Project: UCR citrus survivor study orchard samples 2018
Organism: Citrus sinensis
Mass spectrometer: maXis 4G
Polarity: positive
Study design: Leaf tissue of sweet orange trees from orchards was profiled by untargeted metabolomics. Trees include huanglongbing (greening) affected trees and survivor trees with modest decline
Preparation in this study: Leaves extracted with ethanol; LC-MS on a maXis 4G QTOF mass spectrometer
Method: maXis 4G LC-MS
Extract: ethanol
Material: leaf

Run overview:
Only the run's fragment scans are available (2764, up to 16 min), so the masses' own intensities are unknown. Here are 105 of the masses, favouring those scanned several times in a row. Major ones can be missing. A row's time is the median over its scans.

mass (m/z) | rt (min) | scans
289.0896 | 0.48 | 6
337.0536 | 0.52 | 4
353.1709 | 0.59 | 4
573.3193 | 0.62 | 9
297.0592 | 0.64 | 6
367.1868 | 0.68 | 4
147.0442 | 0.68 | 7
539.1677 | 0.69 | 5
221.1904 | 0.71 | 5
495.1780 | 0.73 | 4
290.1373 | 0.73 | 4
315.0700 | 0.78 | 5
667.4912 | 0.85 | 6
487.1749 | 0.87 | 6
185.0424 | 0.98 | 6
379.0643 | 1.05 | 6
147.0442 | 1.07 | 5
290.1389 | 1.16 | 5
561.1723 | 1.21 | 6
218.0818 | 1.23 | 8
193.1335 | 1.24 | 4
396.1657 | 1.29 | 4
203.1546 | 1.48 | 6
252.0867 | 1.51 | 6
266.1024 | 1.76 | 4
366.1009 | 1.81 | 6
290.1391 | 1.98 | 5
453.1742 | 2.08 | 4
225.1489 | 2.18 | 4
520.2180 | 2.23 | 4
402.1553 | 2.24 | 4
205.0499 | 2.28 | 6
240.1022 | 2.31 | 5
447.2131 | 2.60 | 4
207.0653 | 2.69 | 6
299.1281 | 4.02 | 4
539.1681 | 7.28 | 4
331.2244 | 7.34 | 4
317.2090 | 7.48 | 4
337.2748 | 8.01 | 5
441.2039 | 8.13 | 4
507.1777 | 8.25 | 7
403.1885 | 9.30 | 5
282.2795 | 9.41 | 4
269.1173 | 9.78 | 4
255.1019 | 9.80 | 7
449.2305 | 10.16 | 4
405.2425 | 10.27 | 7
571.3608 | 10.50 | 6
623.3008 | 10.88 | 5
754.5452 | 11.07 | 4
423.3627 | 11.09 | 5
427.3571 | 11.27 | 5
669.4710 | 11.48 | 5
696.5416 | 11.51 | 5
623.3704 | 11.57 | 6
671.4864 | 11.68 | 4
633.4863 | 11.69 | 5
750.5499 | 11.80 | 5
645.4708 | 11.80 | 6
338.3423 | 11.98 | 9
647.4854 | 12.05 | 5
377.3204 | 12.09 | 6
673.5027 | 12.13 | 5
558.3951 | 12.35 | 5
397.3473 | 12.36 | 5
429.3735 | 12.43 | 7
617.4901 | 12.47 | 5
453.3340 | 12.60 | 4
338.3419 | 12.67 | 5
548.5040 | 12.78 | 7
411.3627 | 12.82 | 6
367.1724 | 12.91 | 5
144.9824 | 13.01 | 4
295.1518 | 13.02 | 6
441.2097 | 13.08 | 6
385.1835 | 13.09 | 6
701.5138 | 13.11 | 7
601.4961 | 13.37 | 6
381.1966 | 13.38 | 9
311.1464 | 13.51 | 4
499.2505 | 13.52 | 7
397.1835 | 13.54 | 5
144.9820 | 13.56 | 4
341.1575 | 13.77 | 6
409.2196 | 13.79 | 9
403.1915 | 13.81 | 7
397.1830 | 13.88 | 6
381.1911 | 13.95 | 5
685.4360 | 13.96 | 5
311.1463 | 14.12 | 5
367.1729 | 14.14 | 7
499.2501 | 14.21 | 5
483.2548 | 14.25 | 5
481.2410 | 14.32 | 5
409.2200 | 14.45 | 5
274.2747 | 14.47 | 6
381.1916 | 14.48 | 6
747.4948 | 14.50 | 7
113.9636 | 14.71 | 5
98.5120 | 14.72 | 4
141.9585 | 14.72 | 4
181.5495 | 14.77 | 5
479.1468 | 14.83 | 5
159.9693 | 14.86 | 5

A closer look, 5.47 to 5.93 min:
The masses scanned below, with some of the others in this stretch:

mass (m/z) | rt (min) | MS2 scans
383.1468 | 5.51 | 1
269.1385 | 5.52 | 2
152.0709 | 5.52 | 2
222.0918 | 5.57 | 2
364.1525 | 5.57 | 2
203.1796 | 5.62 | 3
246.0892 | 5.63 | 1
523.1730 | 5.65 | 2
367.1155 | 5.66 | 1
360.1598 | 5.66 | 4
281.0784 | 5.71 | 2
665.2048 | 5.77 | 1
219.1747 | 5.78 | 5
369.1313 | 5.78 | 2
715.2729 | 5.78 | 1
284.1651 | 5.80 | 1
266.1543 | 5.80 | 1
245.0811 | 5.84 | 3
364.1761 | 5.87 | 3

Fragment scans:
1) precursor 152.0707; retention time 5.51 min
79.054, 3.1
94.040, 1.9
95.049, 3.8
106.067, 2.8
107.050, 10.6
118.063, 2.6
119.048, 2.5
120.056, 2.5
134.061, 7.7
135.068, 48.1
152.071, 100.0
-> Likely formula C8H9NO2 ([M+H]+, ion C8H10NO2+). This scan alone may not settle the call. Estimated probability 0.88.
Possible structures for C8H9NO2 [M+H]+ (probability): CC1=C(C)C(=NO)C=CC1=O: 14% | CC1=CC(=NO)C(C)=CC1=O: 11% | something else: 75%
Assigned peaks: 79.054 C6H7+ (loss of C2H3NO2) | 95.049 C6H7O+ (loss of C2H3NO) | 134.061 C8H8NO+ (loss of H2O) | 135.068 C8H9NO+• | 152.071 precursor

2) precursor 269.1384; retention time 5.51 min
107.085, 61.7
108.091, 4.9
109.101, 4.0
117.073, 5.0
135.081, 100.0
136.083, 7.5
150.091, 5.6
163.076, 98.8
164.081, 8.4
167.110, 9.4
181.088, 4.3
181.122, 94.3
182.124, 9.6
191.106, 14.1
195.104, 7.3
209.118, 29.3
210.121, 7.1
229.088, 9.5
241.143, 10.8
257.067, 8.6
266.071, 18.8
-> Composition C14H21O5+; not identified further. Estimated probability 1.00.
Assigned peaks: 107.085 C8H11+ (loss of C6H10O5) | 109.101 C8H13+ (loss of C6H8O5) | 135.081 C9H11O+ (loss of C5H10O4) | 163.076 C10H11O2+ (loss of C4H10O3) | 181.122 C11H17O2+ (loss of C3H4O3) | 191.106 C12H15O2+ (loss of C2H6O3) | 241.143 C13H21O4+ (loss of CO)

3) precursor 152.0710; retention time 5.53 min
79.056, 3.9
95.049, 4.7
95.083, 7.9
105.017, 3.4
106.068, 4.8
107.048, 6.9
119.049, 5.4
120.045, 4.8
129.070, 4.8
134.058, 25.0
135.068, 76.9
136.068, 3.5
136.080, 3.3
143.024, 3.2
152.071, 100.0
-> Likely formula C8H9NO2 ([M+H]+, ion C8H10NO2+). This scan alone may not settle the call. Estimated probability 0.81.
Possible structures for C8H9NO2 [M+H]+ (probability): (NE)-N-[(4-methoxyphenyl)methylidene]hydroxylamine, COc1ccc(C=NO)cc1: 27% | CCC1=CC(=NO)C=CC1=O: 8% | CC1=CC(=NO)C(C)=CC1=O: 5% | something else: 60%
Assigned peaks: 95.049 C6H7O+ (loss of C2H3NO) | 120.045 C7H6NO+ (loss of CH4O) | 135.068 C8H9NO+• | 152.071 precursor

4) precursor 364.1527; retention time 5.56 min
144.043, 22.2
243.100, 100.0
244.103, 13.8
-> Tentative composition C20H23NNaO4+. Estimated probability 0.61.
Assigned peaks: 144.043 C7H7NNaO+ | 243.100 C13H16NaO3+ (loss of C7H7NO)

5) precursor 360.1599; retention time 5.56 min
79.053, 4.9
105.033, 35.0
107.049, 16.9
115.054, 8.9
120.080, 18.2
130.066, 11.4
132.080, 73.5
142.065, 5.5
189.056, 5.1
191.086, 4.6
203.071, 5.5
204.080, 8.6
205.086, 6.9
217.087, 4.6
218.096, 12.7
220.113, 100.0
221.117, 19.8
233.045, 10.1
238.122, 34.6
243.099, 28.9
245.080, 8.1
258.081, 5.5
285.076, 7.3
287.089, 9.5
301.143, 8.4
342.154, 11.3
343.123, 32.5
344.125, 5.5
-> Likely formula C23H21NO3 ([M+H]+, ion C23H22NO3+).

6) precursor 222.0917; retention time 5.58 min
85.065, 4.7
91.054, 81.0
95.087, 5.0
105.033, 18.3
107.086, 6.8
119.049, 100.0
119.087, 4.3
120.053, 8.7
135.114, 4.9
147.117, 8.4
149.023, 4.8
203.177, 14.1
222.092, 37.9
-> Composition C15H12NO+; not identified further. Estimated probability 0.97.
Assigned peaks: 91.054 C7H7+ (loss of C8H5NO) | 105.033 C7H5O+ (loss of C8H7N) | 119.049 C8H7O+ (loss of C7H5N) | 222.092 precursor

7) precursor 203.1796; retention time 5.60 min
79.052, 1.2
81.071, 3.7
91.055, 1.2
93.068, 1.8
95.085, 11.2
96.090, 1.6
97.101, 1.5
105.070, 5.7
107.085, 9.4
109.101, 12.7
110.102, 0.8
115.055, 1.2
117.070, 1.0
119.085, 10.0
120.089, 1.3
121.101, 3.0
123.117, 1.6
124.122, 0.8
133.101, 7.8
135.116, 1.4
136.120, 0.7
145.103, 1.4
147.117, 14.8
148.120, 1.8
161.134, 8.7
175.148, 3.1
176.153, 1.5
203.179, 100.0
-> Composition C15H23+; not identified further. Estimated probability 1.00.
Assigned peaks: 91.055 C7H7+ (loss of C8H16) | 95.085 C7H11+ (loss of C8H12) | 97.101 C7H13+ (loss of C8H10) | 105.070 C8H9+ (loss of C7H14) | 107.085 C8H11+ (loss of C7H12) | 109.101 C8H13+ (loss of C7H10) | 117.070 C9H9+ (loss of C6H14) | 119.085 C9H11+ (loss of C6H12) | 121.101 C9H13+ (loss of C6H10) | 123.117 C9H15+ (loss of C6H8) | 133.101 C10H13+ (loss of C5H10) | 135.116 C10H15+ (loss of C5H8) | 147.117 C11H15+ (loss of C4H8) | 175.148 C13H19+ (loss of C2H4) | 203.179 precursor

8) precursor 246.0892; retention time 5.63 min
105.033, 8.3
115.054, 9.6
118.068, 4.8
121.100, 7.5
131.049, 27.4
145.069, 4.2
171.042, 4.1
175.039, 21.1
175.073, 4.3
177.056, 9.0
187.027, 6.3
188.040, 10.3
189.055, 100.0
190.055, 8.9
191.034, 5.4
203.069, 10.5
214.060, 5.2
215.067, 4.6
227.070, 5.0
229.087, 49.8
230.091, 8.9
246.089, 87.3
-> Composition C15H13NNaO+; not identified further. Another ion of the same compound would help confirm this. Estimated probability 0.97.
Assigned peaks: 105.033 C7H5O+ (loss of C8H8NNa) | 115.054 C9H7+ (loss of C6H6NNaO) | 131.049 C9H7O+ (loss of C6H6NNa) | 175.039 C11H6NNa+• | 189.055 C12H8NNa+• | 246.089 precursor

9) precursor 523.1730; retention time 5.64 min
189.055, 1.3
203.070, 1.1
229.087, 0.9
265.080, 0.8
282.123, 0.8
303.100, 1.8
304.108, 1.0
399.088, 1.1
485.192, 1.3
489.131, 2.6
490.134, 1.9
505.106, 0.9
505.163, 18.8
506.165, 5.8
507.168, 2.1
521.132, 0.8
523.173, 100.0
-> Likely formula C30H28O7 ([M+Na]+, ion C30H28NaO7+). Estimated probability 0.81.
Assigned peaks: 189.055 C11H9O3+ | 203.070 C12H11O3+ | 505.163 C30H26NaO6+ (loss of H2O) | 523.173 precursor

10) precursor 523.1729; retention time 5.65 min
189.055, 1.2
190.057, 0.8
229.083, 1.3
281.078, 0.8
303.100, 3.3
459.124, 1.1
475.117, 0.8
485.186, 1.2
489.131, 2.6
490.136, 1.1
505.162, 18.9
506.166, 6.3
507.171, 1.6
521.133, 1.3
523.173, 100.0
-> Likely formula C30H28O7 ([M+Na]+, ion C30H28NaO7+). Estimated probability 0.82.
Assigned peaks: 189.055 C11H9O3+ | 229.083 C12H14NaO3+ | 281.078 C15H14NaO4+ | 303.100 C18H16NaO3+ | 505.162 C30H26NaO6+ (loss of H2O) | 523.173 precursor

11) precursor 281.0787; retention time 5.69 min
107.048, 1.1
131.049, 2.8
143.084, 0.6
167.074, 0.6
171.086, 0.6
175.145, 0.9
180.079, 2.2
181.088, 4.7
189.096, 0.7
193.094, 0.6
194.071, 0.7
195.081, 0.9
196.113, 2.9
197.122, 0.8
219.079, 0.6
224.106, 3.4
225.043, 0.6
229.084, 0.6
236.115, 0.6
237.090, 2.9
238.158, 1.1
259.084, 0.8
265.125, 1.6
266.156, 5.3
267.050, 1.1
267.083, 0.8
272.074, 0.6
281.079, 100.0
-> Tentative composition C15H14NaO4+.

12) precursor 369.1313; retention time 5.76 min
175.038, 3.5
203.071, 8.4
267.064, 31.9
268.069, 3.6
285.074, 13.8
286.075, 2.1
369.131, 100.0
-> Likely formula C19H22O6 ([M+Na]+, ion C19H22NaO6+). Estimated probability 0.99. Class: Coumarins and derivatives.
Possible structures for C19H22O6 [M+Na]+ (probability): CCC(C)C(=O)OC1c2c(ccc3ccc(=O)oc23)OC(C)(C)C1O: 8% | CC(C)CC(=O)OC1c2c(ccc3ccc(=O)oc23)OC(C)(C)C1O: 4% | CCC(C)C(=O)OC1C(O)c2c(ccc3ccc(=O)oc23)OC1(C)C: 4% | something else: 84%
Assigned peaks: 175.038 C10H7O3+ (loss of C9H15NaO3) | 285.074 C14H14NaO5+ (loss of C5H8O) | 369.131 precursor

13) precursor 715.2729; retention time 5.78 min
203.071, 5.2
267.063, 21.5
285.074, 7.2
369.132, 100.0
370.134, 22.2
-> Elutes with scan 12, and the two masses fit one molecule, C19H22O6, as [M+Na]+ there and [2M+Na]+ here. That would make the ion C38H44NaO12+.
Assigned peaks: 203.071 C12H11O3+ | 267.063 C14H12NaO4+ | 285.074 C14H14NaO5+

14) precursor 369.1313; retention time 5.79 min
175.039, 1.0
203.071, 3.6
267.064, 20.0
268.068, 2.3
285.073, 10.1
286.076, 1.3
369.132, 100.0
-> Likely formula C19H22O6 ([M+Na]+, ion C19H22NaO6+). Estimated probability 0.99. Class: Coumarins and derivatives.
Possible structures for C19H22O6 [M+Na]+ (probability): CCC(C)C(=O)OC1c2c(ccc3ccc(=O)oc23)OC(C)(C)C1O: 8% | CC(C)CC(=O)OC1c2c(ccc3ccc(=O)oc23)OC(C)(C)C1O: 4% | CCC(C)C(=O)OC1C(O)c2c(ccc3ccc(=O)oc23)OC1(C)C: 4% | something else: 84%
Assigned peaks: 175.039 C10H7O3+ (loss of C9H15NaO3) | 203.071 C12H11O3+ (loss of C7H11NaO3) | 285.073 C14H14NaO5+ (loss of C5H8O) | 369.132 precursor

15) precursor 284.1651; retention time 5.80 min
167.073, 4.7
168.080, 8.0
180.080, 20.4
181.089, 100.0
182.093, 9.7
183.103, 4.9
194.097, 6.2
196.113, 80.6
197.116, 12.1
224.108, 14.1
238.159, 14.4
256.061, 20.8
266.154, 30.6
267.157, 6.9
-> Likely formula C18H21NO2 ([M+H]+, ion C18H22NO2+). Estimated probability 0.90.
Assigned peaks: 168.080 C12H10N+ (loss of C6H12O2) | 180.080 C13H10N+ (loss of C5H12O2) | 181.089 C13H11N+• | 194.097 C14H12N+ (loss of C4H10O2) | 196.113 C14H14N+ (loss of C4H8O2) | 224.108 C15H14NO+ (loss of C3H8O) | 238.159 C17H20N+ (loss of CH2O2) | 266.154 C18H20NO+ (loss of H2O)

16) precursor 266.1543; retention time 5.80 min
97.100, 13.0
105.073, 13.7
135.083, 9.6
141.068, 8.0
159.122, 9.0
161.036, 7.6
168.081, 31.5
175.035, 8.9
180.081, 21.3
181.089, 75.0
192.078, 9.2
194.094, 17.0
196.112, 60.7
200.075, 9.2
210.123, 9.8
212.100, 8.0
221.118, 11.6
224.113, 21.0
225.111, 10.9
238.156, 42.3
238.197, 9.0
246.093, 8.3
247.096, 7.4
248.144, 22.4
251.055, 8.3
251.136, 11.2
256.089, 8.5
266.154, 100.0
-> Comes out with scan 15, and together they fit one molecule, C18H21NO2, as [M+H]+ there and [M+H-H2O]+ here. So this ion is probably C18H20NO+.

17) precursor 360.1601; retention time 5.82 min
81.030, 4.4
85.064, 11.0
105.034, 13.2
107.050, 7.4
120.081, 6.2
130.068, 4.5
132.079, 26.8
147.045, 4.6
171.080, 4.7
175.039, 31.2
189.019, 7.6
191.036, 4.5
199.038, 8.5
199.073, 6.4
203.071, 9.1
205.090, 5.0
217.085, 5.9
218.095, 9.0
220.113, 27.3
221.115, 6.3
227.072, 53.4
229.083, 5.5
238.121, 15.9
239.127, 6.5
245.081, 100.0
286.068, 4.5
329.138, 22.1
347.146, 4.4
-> Composition C23H22NO3+; not identified further. This scan alone may not settle the call.

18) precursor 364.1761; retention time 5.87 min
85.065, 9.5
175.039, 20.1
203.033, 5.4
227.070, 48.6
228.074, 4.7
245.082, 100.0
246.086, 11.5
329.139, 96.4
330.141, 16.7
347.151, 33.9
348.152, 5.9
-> Tentatively CC(C)CC(=O)OC1C(O)c2c(ccc3ccc(=O)oc23)OC1(C)C or a related isomer (C19H22O6, [M+NH4]+). Estimated probability 0.51. Class: Coumarins and derivatives.
Possible structures for C19H22O6 [M+NH4]+ (probability): CC(C)CC(=O)OC1C(O)c2c(ccc3ccc(=O)oc23)OC1(C)C: 34% | CC(C)CC(=O)OC1c2c(ccc3ccc(=O)oc23)OC(C)(C)C1O: 8% | CCC(C)C(=O)OC1C(O)c2c(ccc3ccc(=O)oc23)OC1(C)C: 6% | CCC(C)C(=O)OC1c2c(ccc3ccc(=O)oc23)OC(C)(C)C1O: 3% | something else: 49%
Assigned peaks: 85.065 C5H9O+ | 175.039 C10H7O3+ (loss of C9H19NO3) | 203.033 C11H7O4+ (loss of C8H19NO2) | 245.082 C14H13O4+ (loss of C5H13NO2) | 329.139 C19H21O5+ (loss of H2O + NH3)

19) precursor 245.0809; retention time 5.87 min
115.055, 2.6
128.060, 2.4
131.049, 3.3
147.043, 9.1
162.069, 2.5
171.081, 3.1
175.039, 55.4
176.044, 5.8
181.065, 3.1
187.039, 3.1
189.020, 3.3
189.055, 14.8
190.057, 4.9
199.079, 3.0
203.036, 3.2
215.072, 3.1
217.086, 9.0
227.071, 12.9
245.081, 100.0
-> Composition C14H13O4+; not identified further. Estimated probability 1.00. Class: Coumarins and derivatives. Possibly formed in the source.
Assigned peaks: 131.049 C9H7O+ (loss of C5H6O3) | 171.081 C12H11O+ (loss of C2H2O3) | 175.039 C10H7O3+ (loss of C4H6O) | 181.065 C13H9O+ (loss of CH2O2 + H2O) | 187.039 C11H7O3+ (loss of C3H6O) | 189.055 C11H9O3+ (loss of C3H4O) | 217.086 C13H13O3+ (loss of CO) | 227.071 C14H11O3+ (loss of H2O) | 245.081 precursor

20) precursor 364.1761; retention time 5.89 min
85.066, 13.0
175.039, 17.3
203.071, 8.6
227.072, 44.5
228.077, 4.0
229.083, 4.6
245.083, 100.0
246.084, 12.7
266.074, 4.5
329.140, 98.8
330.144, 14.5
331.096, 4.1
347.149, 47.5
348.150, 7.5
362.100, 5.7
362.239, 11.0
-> Composition C19H26NO6+; not identified further. Another ion of the same compound would help confirm this.

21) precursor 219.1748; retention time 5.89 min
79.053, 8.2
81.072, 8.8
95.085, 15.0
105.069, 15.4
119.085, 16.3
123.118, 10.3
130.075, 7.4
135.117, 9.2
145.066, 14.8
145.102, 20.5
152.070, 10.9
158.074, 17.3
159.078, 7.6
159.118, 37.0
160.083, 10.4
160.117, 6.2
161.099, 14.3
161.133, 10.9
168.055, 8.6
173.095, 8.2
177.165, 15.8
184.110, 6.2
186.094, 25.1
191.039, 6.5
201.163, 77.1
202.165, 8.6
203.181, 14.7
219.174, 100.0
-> Composition C15H23O+; not identified further.

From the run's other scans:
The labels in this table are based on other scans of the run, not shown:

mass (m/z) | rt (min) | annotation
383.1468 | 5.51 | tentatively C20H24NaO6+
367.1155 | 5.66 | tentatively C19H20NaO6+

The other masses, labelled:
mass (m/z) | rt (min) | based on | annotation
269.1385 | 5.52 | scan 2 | C14H21O5+
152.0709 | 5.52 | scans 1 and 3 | probably C8H9NO2 [M+H]+
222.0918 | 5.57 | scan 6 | C15H12NO+
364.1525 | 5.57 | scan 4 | tentatively C20H23NNaO4+
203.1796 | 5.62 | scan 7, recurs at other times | C15H23+ (perhaps background, or a peak's tail)
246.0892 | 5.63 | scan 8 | probably C15H13NNaO+
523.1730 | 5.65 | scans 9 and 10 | probably C30H28O7 [M+Na]+
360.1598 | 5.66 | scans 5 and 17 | probably C23H21NO3 [M+H]+
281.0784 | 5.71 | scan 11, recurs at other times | tentatively C15H14NaO4+ (perhaps background, or a peak's tail)
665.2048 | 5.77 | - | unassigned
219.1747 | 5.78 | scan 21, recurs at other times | probably C15H23O+ (perhaps background, or a peak's tail)
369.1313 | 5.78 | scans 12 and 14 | probably C19H22O6 [M+Na]+
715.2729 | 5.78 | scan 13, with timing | probably [2M+Na]+ of the molecule that gives 369.1313 (C19H22O6)
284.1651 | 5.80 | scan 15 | probably C18H21NO2 [M+H]+
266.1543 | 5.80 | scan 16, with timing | probably [M+H-H2O]+ of the molecule that gives 284.1651 (C18H21NO2)
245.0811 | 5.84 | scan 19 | C14H13O4+
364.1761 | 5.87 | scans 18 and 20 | tentatively CC(C)CC(=O)OC1C(O)c2c(ccc3ccc(=O)oc23)OC1(C)C or an isomer, C19H22O6 [M+NH4]+

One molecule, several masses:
- At 5.78 min, 2 masses probably come from one molecule, C19H22O6: 369.1313 [M+Na]+ and 715.2729 [2M+Na]+.
- At 5.80 min, 2 masses probably come from one molecule, C18H21NO2: 284.1651 [M+H]+ and 266.1543 [M+H-H2O]+.